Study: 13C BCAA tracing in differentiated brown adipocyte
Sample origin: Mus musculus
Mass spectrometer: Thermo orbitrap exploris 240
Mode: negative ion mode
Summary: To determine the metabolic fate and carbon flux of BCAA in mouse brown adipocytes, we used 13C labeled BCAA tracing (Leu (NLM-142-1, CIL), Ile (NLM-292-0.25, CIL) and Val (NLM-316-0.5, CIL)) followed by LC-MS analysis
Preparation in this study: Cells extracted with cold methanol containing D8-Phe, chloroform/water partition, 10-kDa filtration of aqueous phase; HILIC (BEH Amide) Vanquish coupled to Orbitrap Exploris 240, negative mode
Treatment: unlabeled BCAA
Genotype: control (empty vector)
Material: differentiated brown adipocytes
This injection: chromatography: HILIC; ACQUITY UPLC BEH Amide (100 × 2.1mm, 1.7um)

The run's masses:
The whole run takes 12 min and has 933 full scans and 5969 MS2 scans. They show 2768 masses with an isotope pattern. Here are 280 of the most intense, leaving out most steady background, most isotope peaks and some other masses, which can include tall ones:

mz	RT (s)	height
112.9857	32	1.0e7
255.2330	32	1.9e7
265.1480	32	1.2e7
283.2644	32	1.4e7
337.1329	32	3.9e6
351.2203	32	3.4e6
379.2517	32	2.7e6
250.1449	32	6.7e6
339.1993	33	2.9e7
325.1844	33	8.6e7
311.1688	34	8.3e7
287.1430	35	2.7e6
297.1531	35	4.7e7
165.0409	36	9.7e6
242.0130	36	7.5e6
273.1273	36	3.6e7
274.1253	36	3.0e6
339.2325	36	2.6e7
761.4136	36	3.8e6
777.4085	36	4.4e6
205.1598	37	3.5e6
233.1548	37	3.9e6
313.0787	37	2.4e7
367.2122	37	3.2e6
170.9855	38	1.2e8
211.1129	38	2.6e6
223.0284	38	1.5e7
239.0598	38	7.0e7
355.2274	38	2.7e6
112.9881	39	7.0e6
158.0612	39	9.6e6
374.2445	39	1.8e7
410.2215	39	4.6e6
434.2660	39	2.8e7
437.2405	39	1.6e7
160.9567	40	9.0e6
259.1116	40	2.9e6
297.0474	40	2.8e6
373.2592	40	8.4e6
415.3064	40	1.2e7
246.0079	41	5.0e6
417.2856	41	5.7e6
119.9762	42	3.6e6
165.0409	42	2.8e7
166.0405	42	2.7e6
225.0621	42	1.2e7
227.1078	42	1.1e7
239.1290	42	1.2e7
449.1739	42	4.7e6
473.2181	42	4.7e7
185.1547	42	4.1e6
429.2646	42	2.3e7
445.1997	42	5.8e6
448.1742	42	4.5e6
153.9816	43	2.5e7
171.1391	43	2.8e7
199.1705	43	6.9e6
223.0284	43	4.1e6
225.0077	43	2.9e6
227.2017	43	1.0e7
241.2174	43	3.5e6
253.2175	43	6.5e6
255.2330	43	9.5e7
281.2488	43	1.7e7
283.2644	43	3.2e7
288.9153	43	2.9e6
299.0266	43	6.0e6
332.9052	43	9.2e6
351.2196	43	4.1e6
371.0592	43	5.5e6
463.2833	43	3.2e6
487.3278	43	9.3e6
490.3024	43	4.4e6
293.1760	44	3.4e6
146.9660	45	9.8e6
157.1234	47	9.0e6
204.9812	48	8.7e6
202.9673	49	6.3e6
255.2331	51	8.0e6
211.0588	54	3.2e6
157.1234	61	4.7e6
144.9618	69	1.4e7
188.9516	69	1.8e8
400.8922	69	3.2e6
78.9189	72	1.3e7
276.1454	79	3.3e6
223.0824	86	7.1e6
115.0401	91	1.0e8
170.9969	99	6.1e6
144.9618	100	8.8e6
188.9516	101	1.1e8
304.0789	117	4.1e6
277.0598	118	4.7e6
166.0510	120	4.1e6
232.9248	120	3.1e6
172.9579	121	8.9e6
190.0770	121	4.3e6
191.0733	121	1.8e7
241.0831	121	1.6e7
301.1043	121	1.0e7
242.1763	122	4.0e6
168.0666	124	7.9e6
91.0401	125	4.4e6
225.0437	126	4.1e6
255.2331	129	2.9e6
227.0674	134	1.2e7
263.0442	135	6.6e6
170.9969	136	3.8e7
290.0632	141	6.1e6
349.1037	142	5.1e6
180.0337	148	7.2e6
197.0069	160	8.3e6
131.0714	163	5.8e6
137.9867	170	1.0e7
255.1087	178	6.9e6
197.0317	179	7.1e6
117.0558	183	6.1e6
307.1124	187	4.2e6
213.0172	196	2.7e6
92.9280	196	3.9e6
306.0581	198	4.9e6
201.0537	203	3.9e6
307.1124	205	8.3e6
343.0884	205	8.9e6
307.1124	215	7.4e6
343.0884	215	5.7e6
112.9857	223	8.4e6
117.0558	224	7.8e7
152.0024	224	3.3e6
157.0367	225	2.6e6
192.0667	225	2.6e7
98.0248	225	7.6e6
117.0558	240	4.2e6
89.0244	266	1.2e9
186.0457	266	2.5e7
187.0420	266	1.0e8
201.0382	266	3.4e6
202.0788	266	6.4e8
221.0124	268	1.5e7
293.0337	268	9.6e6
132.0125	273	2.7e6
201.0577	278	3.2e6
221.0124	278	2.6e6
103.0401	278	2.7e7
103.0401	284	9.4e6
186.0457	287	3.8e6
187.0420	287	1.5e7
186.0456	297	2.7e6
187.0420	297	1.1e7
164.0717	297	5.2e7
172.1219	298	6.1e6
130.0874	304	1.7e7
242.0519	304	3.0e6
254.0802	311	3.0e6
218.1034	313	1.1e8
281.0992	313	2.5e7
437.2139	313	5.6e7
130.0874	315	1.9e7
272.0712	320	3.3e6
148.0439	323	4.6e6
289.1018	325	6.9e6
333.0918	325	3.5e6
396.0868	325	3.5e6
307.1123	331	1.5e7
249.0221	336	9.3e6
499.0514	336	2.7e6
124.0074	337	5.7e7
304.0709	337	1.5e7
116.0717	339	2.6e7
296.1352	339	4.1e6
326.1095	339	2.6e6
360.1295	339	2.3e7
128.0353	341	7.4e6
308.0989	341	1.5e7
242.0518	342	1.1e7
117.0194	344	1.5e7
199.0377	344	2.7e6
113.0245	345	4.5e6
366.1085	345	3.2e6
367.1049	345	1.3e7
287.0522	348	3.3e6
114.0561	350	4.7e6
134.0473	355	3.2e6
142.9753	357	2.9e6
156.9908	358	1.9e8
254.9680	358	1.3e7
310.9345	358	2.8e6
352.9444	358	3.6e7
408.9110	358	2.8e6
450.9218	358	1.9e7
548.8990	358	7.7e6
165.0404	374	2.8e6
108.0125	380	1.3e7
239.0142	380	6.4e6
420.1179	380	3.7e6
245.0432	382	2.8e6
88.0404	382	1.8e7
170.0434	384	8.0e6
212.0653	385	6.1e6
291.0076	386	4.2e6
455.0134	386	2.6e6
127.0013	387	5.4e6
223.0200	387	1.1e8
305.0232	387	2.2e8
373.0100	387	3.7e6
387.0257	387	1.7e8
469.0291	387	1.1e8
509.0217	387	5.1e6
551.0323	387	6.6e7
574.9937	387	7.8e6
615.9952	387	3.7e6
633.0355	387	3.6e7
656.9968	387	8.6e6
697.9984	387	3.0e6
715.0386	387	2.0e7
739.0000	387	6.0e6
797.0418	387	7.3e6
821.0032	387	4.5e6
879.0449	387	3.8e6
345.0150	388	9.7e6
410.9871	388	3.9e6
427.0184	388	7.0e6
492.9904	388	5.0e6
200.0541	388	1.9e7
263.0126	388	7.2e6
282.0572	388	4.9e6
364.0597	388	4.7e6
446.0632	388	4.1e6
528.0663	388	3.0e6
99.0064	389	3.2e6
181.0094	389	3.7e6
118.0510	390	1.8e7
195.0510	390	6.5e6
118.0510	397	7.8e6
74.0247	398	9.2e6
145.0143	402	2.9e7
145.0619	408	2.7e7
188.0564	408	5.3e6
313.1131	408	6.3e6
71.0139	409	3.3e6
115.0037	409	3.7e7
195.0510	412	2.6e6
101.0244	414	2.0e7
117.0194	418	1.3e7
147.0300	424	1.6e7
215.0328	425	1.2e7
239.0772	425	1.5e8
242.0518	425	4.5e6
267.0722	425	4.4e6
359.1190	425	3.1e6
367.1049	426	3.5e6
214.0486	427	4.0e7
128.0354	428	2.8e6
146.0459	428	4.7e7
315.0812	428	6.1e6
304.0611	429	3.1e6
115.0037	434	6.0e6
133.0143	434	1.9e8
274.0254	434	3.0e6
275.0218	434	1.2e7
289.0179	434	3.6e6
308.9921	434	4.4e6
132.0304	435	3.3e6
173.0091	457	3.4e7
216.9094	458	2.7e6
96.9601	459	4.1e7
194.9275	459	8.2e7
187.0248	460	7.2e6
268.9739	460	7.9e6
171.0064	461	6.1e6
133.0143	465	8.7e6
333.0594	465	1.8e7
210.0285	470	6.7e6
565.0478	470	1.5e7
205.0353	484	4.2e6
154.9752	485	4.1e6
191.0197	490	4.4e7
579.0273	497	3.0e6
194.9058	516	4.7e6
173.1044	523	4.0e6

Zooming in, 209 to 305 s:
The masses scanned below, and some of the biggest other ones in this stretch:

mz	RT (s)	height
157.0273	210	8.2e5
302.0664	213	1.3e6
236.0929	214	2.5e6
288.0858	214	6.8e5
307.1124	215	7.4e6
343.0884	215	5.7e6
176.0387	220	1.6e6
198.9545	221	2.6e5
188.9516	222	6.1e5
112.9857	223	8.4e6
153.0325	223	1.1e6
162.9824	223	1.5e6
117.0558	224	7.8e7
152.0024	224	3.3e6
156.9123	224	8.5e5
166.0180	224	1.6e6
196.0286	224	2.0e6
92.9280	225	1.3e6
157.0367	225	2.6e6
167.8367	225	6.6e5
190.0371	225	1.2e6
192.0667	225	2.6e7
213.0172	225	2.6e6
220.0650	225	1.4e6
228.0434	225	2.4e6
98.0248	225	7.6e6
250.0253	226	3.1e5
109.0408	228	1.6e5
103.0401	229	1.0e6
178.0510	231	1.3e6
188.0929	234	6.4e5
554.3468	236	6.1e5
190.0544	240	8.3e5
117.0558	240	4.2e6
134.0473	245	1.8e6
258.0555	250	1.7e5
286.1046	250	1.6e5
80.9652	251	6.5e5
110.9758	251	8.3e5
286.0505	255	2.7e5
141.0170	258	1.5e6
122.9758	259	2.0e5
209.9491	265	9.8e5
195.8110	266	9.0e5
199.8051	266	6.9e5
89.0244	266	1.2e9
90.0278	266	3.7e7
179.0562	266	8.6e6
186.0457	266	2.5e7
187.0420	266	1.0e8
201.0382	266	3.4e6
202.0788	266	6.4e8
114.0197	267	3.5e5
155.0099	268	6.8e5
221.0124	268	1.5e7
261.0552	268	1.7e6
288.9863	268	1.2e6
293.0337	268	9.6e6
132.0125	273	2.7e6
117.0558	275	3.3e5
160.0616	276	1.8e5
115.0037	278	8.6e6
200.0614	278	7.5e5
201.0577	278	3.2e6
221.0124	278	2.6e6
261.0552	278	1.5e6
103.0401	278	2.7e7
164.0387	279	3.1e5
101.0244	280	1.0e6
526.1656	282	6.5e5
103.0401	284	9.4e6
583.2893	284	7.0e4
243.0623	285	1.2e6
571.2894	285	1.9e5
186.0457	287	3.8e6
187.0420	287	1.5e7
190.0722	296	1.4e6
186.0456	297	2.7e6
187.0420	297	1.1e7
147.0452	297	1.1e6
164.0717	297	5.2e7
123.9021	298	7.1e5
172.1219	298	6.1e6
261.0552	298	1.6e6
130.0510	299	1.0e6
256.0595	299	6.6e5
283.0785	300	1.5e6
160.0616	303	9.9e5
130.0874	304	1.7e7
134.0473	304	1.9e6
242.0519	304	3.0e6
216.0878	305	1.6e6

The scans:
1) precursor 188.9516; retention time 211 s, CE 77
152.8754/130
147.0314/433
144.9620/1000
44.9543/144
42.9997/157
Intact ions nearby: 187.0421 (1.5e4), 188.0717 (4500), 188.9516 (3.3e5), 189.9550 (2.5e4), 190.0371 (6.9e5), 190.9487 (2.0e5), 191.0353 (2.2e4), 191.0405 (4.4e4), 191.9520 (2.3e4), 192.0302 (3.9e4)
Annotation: Ion C7H3Cl2O2-, likely [M-H]- of C7H4Cl2O2; structure open.
Annotated peaks: m/z 144.9620 C6H3Cl2- loss of CO2
Possible structures for C7H4Cl2O2 [M-H]- (probability): 2,4-Dichlorobenzoic acid, O=C(O)c1ccc(Cl)cc1Cl 0.41; 3,4-dichlorobenzoic acid, O=C(O)c1ccc(Cl)c(Cl)c1 0.15; 2,5-dichlorobenzoic acid, O=C(O)c1cc(Cl)ccc1Cl 0.13; not listed 0.31

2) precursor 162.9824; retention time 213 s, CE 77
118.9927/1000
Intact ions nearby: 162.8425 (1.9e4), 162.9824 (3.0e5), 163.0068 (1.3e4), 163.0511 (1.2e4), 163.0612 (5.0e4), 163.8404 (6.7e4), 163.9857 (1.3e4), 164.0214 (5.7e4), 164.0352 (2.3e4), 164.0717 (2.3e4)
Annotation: C3HF5O2, seen as [M-H]-; assigned to PFPrA, O=C(O)C(F)(F)C(F)(F)F.
Annotated peaks: m/z 118.9927 C2F5- loss of CO2
Possible structures for C3HF5O2 [M-H]- (probability): PFPrA, O=C(O)C(F)(F)C(F)(F)F 0.93; not listed 0.07

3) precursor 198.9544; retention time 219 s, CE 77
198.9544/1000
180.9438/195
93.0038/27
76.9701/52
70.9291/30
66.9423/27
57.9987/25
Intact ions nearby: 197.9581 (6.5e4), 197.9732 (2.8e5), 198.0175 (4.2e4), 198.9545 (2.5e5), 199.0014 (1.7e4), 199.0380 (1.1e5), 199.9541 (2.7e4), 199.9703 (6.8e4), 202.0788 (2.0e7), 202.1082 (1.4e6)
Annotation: Likely inorganic or metal-containing ion.

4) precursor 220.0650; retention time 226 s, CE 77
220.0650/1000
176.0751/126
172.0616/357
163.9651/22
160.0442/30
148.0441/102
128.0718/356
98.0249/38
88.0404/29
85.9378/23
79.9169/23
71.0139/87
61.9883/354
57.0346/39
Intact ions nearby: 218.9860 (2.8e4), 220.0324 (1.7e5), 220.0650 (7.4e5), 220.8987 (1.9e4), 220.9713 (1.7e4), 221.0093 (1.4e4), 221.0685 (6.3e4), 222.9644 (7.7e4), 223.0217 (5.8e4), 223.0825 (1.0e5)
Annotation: Ion formula C8H14NO4S-; adduct and structure open.
Annotated peaks: m/z 57.0346 C3H5O-; m/z 71.0139 C3H3O2-; m/z 88.0404 C3H6NO2-; m/z 98.0249 C4H4NO2-; m/z 128.0718 C6H10NO2- loss of C2H4O2S; m/z 148.0441 C5H10NO2S- loss of C3H4O2; m/z 160.0442 C6H10NO2S- loss of C2H4O2; m/z 172.0616 C7H10NO4- loss of CH4S; m/z 176.0751 C7H14NO2S- loss of CO2; m/z 220.0650 precursor

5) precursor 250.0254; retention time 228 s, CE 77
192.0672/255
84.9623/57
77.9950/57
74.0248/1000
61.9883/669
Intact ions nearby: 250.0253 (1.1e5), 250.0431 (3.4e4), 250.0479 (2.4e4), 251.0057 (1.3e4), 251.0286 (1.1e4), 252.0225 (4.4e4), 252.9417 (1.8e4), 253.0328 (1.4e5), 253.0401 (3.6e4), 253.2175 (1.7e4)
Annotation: Ion formula C10H10ClNNaO3-; adduct and structure open. This ion alone may not settle the call.
Annotated peaks: m/z 74.0248 C2H4NO2-; m/z 192.0672 C10H10NO3- loss of ClNa

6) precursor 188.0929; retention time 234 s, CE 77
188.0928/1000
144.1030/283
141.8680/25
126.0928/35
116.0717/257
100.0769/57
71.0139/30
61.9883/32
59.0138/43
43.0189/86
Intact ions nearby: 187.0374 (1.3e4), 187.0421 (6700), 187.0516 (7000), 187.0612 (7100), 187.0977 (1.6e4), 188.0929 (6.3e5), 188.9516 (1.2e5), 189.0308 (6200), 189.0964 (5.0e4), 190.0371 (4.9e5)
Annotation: Putatively N-Lactoyl-valine (N-Lac-Val) (C8H15NO4, [M-H]-): CC(O)C(O)=NC(C(=O)O)C(C)C Regioisomers cannot be ruled out by MS2.
Annotated peaks: m/z 71.0139 C3H3O2-; m/z 100.0769 C5H10NO- loss of C3H4O3; m/z 116.0717 C5H10NO2- loss of C3H4O2; m/z 126.0928 C7H12NO- loss of CH2O3; m/z 144.1030 C7H14NO2- loss of CO2; m/z 188.0928 precursor

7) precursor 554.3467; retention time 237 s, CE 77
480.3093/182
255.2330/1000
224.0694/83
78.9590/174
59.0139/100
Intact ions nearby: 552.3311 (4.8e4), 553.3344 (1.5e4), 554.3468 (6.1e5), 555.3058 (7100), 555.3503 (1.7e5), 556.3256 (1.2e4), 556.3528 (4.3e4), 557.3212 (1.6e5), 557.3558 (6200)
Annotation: Ion formula C26H53NO9P-; adduct and structure open. Class: Glycerophospholipids.
Annotated peaks: m/z 59.0139 C2H3O2-; m/z 78.9590 O3P-; m/z 224.0694 C7H15NO5P-; m/z 255.2330 C16H31O2-; m/z 480.3093 C23H47NO7P- loss of C3H6O2

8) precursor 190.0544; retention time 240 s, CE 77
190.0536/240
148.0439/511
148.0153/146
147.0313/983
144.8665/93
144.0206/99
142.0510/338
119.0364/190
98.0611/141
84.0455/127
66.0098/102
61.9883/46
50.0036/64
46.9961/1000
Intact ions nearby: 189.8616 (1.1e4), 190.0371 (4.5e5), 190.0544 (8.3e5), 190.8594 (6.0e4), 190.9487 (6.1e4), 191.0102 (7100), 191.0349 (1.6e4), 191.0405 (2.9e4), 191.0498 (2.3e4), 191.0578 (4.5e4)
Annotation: Ion formula C7H12NO3S-; adduct and structure open.
Annotated peaks: m/z 46.9961 CH3S-; m/z 50.0036 C3N-; m/z 84.0455 C4H6NO-; m/z 98.0611 C5H8NO- loss of C2H4O2S; m/z 142.0510 C6H8NO3- loss of CH4S; m/z 148.0439 C5H10NO2S- loss of C2H2O; m/z 190.0536 precursor

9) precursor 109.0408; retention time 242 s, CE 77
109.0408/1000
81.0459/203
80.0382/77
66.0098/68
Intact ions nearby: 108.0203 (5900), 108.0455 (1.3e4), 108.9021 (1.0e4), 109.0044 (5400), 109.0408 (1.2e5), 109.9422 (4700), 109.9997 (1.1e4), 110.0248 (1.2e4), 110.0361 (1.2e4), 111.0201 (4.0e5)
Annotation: Ion C5H5N2O-, likely [M-H]- of C5H6N2O; structure open.
Annotated peaks: m/z 80.0382 C4H4N2-•; m/z 81.0459 C4H5N2- loss of CO; m/z 109.0408 precursor
Possible structures for C5H6N2O [M-H]- (probability): Imidazole-4-acetaldehyde, O=CCc1c[nH]cn1 0.41; 2-(1H-imidazol-2-yl)acetaldehyde, O=CCc1ncc[nH]1 0.04; not listed 0.55

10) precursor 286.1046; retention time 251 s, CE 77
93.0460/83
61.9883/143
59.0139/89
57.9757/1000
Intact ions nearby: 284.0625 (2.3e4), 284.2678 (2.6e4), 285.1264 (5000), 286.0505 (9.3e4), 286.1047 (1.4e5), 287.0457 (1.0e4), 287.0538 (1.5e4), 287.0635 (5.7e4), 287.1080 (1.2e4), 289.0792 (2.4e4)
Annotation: Ion formula probably C11H16N3O6-. This ion alone may not settle the call. Some main peaks are unassigned, so the spectrum may be mixed.

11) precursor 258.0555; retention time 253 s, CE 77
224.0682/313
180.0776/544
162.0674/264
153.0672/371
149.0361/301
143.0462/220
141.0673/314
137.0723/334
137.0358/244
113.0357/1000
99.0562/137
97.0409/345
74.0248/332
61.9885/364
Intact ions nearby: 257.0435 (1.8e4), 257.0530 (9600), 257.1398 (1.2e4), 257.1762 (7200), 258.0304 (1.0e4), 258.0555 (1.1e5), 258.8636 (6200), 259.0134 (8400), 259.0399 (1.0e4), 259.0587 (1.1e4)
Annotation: Ion formula C9H12N3O4S-; adduct and structure open.
Annotated peaks: m/z 74.0248 C2H4NO2-; m/z 97.0409 C4H5N2O-; m/z 99.0562 C4H7N2O-; m/z 113.0357 C4H5N2O2-; m/z 137.0358 C6H5N2O2-; m/z 137.0723 C7H9N2O-; m/z 141.0673 C6H9N2O2-; m/z 143.0462 C5H7N2O3-; m/z 149.0361 C7H5N2O2-; m/z 153.0672 C7H9N2O2-; m/z 162.0674 C8H8N3O- loss of CH4O3S; m/z 180.0776 C8H10N3O2- loss of CH2O2S; m/z 224.0682 C9H10N3O4- loss of H2S

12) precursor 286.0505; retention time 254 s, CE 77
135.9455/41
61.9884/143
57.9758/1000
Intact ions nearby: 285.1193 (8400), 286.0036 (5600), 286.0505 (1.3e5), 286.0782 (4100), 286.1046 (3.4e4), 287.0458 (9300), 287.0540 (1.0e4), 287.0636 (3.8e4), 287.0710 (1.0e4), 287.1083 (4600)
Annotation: Ion formula C10H12N3O5S-; adduct and structure open.
Annotated peaks: m/z 57.9758 CNS-

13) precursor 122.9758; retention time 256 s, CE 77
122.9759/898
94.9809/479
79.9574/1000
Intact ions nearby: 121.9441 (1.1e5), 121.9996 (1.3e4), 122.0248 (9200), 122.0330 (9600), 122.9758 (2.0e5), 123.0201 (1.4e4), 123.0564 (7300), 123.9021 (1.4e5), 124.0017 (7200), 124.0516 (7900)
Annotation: Ion C2H3O4S-, likely [M-H]- of C2H4O4S; structure open.
Annotated peaks: m/z 94.9809 CH3O3S- loss of CO; m/z 122.9759 precursor
Possible structures for C2H4O4S [M-H]- (probability): Sulfoacetaldehyde, O=CCS(=O)(=O)O 0.48; oxirane-2-sulfonic acid, O=S(=O)(O)C1CO1 0.04; not listed 0.48

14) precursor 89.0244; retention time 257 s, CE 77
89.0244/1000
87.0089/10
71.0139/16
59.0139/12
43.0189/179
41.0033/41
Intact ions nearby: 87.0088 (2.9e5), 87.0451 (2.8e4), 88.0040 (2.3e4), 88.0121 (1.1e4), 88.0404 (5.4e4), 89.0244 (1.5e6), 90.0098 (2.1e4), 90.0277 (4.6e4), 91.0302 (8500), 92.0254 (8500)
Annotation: Ion formula C3H5O3-; adduct and structure open.
Annotated peaks: m/z 41.0033 C2HO- loss of CH4O2; m/z 43.0189 C2H3O- loss of CH2O2; m/z 59.0139 C2H3O2- loss of CH2O; m/z 71.0139 C3H3O2- loss of H2O; m/z 89.0244 precursor

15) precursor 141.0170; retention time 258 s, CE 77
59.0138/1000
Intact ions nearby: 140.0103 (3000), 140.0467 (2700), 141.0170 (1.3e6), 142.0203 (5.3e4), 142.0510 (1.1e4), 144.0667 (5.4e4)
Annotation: Ion C4H6NaO4-, likely [M+Na-2H]- of C4H8O4; structure open. This ion alone may not settle the call.
Annotated peaks: m/z 59.0138 C2H3O2- loss of C2H3NaO2

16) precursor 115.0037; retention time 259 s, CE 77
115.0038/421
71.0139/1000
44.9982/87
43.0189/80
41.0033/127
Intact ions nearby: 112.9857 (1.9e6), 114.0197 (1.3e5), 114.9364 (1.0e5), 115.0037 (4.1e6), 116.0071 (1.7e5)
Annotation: Ion formula C4H3O4-; adduct and structure open.
Annotated peaks: m/z 41.0033 C2HO- loss of C2H2O3; m/z 43.0189 C2H3O- loss of C2O3; m/z 44.9982 CHO2- loss of C3H2O2; m/z 71.0139 C3H3O2- loss of CO2; m/z 115.0038 precursor

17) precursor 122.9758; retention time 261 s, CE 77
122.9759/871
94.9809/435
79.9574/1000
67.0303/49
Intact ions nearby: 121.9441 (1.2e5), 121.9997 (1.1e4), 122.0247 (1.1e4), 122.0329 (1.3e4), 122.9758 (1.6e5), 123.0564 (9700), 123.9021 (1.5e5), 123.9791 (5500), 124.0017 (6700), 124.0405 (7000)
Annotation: Ion C2H3O4S-, likely [M-H]- of C2H4O4S; structure open. Class: Organic sulfonic acids and derivatives.
Annotated peaks: m/z 94.9809 CH3O3S- loss of CO; m/z 122.9759 precursor
Possible structures for C2H4O4S [M-H]- (probability): Sulfoacetaldehyde, O=CCS(=O)(=O)O 0.48; oxirane-2-sulfonic acid, O=S(=O)(O)C1CO1 0.04; not listed 0.48

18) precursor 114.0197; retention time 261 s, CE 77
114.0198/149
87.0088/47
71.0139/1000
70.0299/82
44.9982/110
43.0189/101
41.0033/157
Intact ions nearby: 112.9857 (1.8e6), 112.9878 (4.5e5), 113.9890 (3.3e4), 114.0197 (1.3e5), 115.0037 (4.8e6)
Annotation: Ion formula C4H4NO3-; adduct and structure open.
Annotated peaks: m/z 41.0033 C2HO- loss of C2H3NO2; m/z 43.0189 C2H3O- loss of C2HNO2; m/z 44.9982 CHO2- loss of C3H3NO; m/z 70.0299 C3H4NO- loss of CO2; m/z 71.0139 C3H3O2- loss of HNCO; m/z 87.0088 C3H3O3- loss of HCN; m/z 114.0198 precursor

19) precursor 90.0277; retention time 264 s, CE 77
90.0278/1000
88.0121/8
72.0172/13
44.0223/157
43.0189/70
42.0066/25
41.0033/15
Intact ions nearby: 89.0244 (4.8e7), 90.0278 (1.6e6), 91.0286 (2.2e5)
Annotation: Ion formula C3H5O3-; adduct and structure open. What was isolated is the M+1 isotope of that ion.

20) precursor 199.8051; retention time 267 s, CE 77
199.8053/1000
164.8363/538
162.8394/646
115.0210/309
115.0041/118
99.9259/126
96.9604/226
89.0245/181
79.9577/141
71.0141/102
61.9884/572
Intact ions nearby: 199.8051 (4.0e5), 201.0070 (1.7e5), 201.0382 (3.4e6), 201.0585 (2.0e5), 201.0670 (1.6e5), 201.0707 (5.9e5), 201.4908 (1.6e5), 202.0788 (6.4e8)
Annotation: Likely inorganic or metal-containing ion.

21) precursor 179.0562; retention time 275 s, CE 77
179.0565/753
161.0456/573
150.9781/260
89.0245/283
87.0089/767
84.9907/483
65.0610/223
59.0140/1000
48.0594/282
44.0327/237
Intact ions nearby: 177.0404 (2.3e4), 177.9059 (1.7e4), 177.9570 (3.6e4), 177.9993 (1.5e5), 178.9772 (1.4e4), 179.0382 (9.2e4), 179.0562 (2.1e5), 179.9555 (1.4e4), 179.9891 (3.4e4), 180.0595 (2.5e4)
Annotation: Ion formula C6H11O6-; adduct and structure open.
Annotated peaks: m/z 59.0140 C2H3O2-; m/z 87.0089 C3H3O3- loss of C3H8O3; m/z 89.0245 C3H5O3- loss of C3H6O3; m/z 161.0456 C6H9O5- loss of H2O; m/z 179.0565 precursor

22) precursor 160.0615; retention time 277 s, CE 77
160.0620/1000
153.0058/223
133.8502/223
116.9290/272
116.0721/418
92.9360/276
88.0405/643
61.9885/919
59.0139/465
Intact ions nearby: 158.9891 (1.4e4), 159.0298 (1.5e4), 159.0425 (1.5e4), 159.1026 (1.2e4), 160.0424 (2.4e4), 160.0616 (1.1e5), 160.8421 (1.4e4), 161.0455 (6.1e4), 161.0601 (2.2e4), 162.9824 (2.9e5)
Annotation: Ion formula C6H10NO4-; adduct and structure open.
Annotated peaks: m/z 59.0139 C2H3O2-; m/z 88.0405 C3H6NO2- loss of C3H4O2; m/z 116.0721 C5H10NO2- loss of CO2; m/z 160.0620 precursor

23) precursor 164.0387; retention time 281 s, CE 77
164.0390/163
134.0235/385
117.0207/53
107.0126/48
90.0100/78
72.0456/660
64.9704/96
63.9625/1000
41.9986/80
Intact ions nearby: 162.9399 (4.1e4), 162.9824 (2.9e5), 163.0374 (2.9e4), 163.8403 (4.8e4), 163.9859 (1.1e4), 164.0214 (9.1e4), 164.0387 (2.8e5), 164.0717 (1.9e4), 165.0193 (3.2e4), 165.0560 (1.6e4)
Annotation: Ion C5H10NO3S-, likely [M-H]- of C5H11NO3S; structure open.
Annotated peaks: m/z 41.9986 CNO-; m/z 64.9704 HO2S- loss of C5H9NO; m/z 72.0456 C3H6NO- loss of C2H4O2S; m/z 164.0390 precursor
Possible structures for C5H11NO3S [M-H]- (probability): 2-(propanoylamino)ethanesulfinic acid, CCC(=O)NCCS(=O)O 0.10; not listed 0.90

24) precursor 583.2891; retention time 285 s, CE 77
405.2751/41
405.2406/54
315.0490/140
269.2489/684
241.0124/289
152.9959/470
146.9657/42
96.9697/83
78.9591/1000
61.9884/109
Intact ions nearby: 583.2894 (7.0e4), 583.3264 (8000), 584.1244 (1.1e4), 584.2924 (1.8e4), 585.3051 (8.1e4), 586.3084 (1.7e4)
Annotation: Ion formula probably C26H48O12P-.
Annotated peaks: m/z 78.9591 O3P-; m/z 96.9697 H2O4P-; m/z 152.9959 C3H6O5P-; m/z 241.0124 C6H10O8P-; m/z 269.2489 C17H33O2-; m/z 315.0490 C9H16O10P-; m/z 405.2406 C20H38O6P-

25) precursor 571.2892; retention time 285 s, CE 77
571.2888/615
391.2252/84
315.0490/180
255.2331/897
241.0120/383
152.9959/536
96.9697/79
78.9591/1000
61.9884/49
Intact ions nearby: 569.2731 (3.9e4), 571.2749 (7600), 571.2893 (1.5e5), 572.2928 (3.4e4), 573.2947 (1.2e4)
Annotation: lysophosphatidylinositol; LPI 16:0; C25H49O12P; [M-H]-.
Annotated peaks: m/z 78.9591 O3P-; m/z 96.9697 H2O4P-; m/z 152.9959 C3H6O5P-; m/z 241.0120 C6H10O8P-; m/z 255.2331 C16H31O2-; m/z 315.0490 C9H16O10P-; m/z 391.2252 C19H36O6P-; m/z 571.2888 precursor

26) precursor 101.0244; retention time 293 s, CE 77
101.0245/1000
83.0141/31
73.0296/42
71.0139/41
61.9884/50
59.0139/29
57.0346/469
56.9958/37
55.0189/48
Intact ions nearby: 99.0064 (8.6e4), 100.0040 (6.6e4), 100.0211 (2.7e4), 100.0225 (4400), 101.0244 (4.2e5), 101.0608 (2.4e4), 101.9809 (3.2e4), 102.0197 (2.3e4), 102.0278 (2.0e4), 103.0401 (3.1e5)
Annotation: Ion formula C4H5O3-; adduct and structure open. Possibly formed in the source.
Annotated peaks: m/z 55.0189 C3H3O- loss of CH2O2; m/z 57.0346 C3H5O- loss of CO2; m/z 59.0139 C2H3O2- loss of C2H2O; m/z 71.0139 C3H3O2- loss of CH2O; m/z 73.0296 C3H5O2- loss of CO; m/z 83.0141 C4H3O2- loss of H2O; m/z 101.0245 precursor

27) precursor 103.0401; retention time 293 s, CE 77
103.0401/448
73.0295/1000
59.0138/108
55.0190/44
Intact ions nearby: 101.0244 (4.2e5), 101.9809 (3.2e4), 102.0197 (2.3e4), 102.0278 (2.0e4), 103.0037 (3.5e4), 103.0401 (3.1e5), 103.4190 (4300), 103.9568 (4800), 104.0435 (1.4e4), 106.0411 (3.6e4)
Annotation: Ion formula C4H7O3-; adduct and structure open.
Annotated peaks: m/z 55.0190 C3H3O- loss of CH4O2; m/z 59.0138 C2H3O2- loss of C2H4O; m/z 73.0295 C3H5O2- loss of CH2O; m/z 103.0401 precursor

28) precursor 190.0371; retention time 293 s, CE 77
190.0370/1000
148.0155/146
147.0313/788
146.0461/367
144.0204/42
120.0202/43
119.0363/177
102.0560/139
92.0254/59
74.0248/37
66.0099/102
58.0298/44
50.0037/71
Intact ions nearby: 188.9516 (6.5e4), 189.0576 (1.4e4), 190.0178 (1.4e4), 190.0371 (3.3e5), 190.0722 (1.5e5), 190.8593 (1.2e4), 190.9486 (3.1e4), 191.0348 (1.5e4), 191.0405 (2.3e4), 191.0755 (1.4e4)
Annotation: Ion formula C7H4N5O2-; adduct and structure open.
Annotated peaks: m/z 50.0037 C3N-; m/z 92.0254 C4H2N3- loss of C3H2N2O2; m/z 119.0363 C5H3N4- loss of C2HNO2; m/z 190.0370 precursor

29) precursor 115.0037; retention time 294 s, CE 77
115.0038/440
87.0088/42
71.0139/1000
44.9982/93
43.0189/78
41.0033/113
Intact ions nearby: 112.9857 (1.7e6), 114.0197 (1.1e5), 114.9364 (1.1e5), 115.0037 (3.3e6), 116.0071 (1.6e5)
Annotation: Ion formula C4H3O4-; adduct and structure open.
Annotated peaks: m/z 41.0033 C2HO- loss of C2H2O3; m/z 43.0189 C2H3O- loss of C2O3; m/z 44.9982 CHO2- loss of C3H2O2; m/z 71.0139 C3H3O2- loss of CO2; m/z 87.0088 C3H3O3- loss of CO; m/z 115.0038 precursor

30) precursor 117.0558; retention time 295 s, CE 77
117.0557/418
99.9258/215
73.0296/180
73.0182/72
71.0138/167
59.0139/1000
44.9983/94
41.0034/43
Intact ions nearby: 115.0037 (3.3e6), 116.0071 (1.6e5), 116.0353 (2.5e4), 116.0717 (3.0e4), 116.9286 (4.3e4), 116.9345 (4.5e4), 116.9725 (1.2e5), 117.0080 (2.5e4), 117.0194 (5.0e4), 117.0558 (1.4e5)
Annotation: Ion formula C5H9O3-; adduct and structure open.
Annotated peaks: m/z 41.0034 C2HO- loss of C3H8O2; m/z 44.9983 CHO2- loss of C4H8O; m/z 59.0139 C2H3O2- loss of C3H6O; m/z 71.0138 C3H3O2- loss of C2H6O; m/z 73.0296 C3H5O2- loss of C2H4O; m/z 117.0557 precursor

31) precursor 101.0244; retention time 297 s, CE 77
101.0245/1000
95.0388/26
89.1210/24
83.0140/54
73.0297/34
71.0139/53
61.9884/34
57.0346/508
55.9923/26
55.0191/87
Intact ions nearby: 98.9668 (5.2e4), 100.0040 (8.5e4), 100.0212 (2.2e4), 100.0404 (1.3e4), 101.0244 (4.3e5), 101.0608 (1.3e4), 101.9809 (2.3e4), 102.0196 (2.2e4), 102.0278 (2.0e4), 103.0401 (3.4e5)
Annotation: Ion formula C4H5O3-; adduct and structure open. Possibly formed in the source.
Annotated peaks: m/z 55.0191 C3H3O- loss of CH2O2; m/z 57.0346 C3H5O- loss of CO2; m/z 71.0139 C3H3O2- loss of CH2O; m/z 73.0297 C3H5O2- loss of CO; m/z 83.0140 C4H3O2- loss of H2O; m/z 101.0245 precursor

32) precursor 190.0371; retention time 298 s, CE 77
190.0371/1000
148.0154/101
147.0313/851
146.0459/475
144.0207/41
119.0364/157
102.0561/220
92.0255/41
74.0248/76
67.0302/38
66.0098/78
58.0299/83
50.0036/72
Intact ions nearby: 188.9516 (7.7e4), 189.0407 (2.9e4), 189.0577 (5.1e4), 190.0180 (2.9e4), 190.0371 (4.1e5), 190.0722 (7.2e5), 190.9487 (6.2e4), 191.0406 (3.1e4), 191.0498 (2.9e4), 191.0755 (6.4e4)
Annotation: Ion formula C7H4N5O2-; adduct and structure open.
Annotated peaks: m/z 50.0036 C3N-; m/z 92.0255 C4H2N3- loss of C3H2N2O2; m/z 119.0364 C5H3N4- loss of C2HNO2; m/z 190.0371 precursor

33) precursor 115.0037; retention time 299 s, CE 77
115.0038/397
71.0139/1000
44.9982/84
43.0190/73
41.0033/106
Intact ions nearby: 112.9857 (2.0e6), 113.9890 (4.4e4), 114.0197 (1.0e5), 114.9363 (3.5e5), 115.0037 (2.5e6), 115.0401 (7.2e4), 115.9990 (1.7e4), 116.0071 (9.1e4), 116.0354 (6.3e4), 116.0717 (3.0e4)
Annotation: Ion formula C4H3O4-; adduct and structure open.
Annotated peaks: m/z 41.0033 C2HO- loss of C2H2O3; m/z 43.0190 C2H3O- loss of C2O3; m/z 44.9982 CHO2- loss of C3H2O2; m/z 71.0139 C3H3O2- loss of CO2; m/z 115.0038 precursor

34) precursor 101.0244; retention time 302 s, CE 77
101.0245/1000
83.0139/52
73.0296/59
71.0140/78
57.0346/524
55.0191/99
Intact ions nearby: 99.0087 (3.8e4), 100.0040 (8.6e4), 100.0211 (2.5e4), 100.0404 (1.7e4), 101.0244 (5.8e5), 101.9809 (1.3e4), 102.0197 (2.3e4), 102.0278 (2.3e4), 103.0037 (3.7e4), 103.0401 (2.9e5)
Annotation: Ion formula C4H5O3-; adduct and structure open.
Annotated peaks: m/z 55.0191 C3H3O- loss of CH2O2; m/z 57.0346 C3H5O- loss of CO2; m/z 71.0140 C3H3O2- loss of CH2O; m/z 73.0296 C3H5O2- loss of CO; m/z 83.0139 C4H3O2- loss of H2O; m/z 101.0245 precursor

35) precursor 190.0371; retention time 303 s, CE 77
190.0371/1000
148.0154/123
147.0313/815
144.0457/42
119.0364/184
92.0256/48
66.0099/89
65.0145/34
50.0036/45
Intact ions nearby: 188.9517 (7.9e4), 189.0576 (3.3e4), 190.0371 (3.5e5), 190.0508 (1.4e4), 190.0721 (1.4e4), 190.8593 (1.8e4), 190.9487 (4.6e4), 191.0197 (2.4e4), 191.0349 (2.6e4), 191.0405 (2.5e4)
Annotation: Ion formula C7H4N5O2-; adduct and structure open.
Annotated peaks: m/z 50.0036 C3N-; m/z 65.0145 C3HN2-; m/z 92.0256 C4H2N3- loss of C3H2N2O2; m/z 119.0364 C5H3N4- loss of C2HNO2; m/z 190.0371 precursor

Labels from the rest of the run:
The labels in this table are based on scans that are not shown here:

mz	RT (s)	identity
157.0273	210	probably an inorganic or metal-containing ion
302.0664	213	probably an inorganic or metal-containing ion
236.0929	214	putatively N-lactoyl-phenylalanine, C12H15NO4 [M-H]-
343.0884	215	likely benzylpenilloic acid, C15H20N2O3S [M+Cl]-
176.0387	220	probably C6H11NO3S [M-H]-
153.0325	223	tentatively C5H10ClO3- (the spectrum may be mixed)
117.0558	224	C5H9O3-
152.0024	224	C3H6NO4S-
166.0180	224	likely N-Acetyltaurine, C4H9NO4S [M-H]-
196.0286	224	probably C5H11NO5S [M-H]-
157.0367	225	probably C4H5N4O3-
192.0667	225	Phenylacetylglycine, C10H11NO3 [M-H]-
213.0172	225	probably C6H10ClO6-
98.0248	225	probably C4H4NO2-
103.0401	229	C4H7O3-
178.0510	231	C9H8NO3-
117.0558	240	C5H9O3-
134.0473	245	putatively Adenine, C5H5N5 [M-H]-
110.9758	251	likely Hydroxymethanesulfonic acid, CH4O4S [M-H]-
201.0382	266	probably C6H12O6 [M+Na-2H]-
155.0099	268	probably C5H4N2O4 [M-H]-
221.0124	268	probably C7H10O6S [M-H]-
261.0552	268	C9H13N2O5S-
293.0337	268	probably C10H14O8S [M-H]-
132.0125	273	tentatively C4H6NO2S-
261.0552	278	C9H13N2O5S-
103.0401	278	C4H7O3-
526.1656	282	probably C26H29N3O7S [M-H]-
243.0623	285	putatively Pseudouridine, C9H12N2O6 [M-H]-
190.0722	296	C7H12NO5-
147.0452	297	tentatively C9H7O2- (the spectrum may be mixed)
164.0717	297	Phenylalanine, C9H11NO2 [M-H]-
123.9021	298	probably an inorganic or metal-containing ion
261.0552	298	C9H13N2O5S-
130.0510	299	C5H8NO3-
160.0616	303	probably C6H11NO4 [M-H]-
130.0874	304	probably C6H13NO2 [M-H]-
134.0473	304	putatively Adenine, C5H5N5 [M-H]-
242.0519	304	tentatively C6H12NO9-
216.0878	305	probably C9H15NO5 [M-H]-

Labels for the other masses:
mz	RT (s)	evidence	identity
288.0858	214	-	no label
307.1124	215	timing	probably [M-H]- of the molecule that gives 343.0884 (likely benzylpenilloic acid)
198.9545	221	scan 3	probably an inorganic or metal-containing ion
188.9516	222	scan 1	probably C7H4Cl2O2 [M-H]-
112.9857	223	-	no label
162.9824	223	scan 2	PFPrA, C3HF5O2 [M-H]-
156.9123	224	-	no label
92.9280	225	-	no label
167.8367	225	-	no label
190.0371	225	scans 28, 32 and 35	C7H4N5O2-
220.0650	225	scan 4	C8H14NO4S-
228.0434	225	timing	probably [M+Cl]- of the molecule that gives 192.0667 (Phenylacetylglycine)
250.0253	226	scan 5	probably C10H10ClNNaO3-
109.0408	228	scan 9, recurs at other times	probably C5H6N2O [M-H]- (perhaps background, or a peak's tail)
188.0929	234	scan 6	putatively N-Lactoyl-valine (N-Lac-Val), C8H15NO4 [M-H]-
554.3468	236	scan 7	C26H53NO9P-
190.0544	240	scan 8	C7H12NO3S-
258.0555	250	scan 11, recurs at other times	C9H12N3O4S- (perhaps background, or a peak's tail)
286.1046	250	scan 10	tentatively C11H16N3O6- (the spectrum may be mixed)
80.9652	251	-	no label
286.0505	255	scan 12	C10H12N3O5S-
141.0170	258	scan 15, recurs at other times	probably C4H8O4 [M+Na-2H]- (perhaps background, or a peak's tail)
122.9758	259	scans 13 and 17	probably C2H4O4S [M-H]-
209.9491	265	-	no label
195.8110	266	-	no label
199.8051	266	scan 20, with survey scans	probably an isotope peak of 197.8081
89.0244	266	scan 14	C3H5O3-
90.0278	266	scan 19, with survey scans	probably an isotope peak of 89.0244
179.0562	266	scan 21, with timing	probably [M-H]- of the molecule that gives 201.0382 (C6H12O6)
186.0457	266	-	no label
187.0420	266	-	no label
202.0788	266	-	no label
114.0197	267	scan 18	C4H4NO3-
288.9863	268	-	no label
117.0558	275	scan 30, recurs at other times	C5H9O3- (perhaps background, or a peak's tail)
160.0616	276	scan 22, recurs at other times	C6H10NO4- (perhaps background, or a peak's tail)
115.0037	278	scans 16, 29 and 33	C4H3O4-
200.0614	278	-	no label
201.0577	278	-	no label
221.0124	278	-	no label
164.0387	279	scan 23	probably C5H11NO3S [M-H]-
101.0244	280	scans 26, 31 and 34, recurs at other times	C4H5O3- (perhaps background, or a peak's tail)
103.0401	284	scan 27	C4H7O3-
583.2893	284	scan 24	tentatively C26H48O12P-
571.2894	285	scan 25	LPI 16:0, C25H49O12P [M-H]-
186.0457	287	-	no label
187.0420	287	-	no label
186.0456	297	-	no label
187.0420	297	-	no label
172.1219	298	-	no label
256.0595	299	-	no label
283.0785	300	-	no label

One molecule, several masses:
- At 215 s, 2 masses probably come from one molecule, likely benzylpenilloic acid (C15H20N2O3S): 343.0884 [M+Cl]- and 307.1124 [M-H]-.
- At 225 s, 2 masses probably come from one molecule, Phenylacetylglycine (C10H11NO3): 192.0667 [M-H]- and 228.0434 [M+Cl]-.
- At 266 s, 2 masses probably come from one molecule, C6H12O6: 201.0382 [M+Na-2H]- and 179.0562 [M-H]-.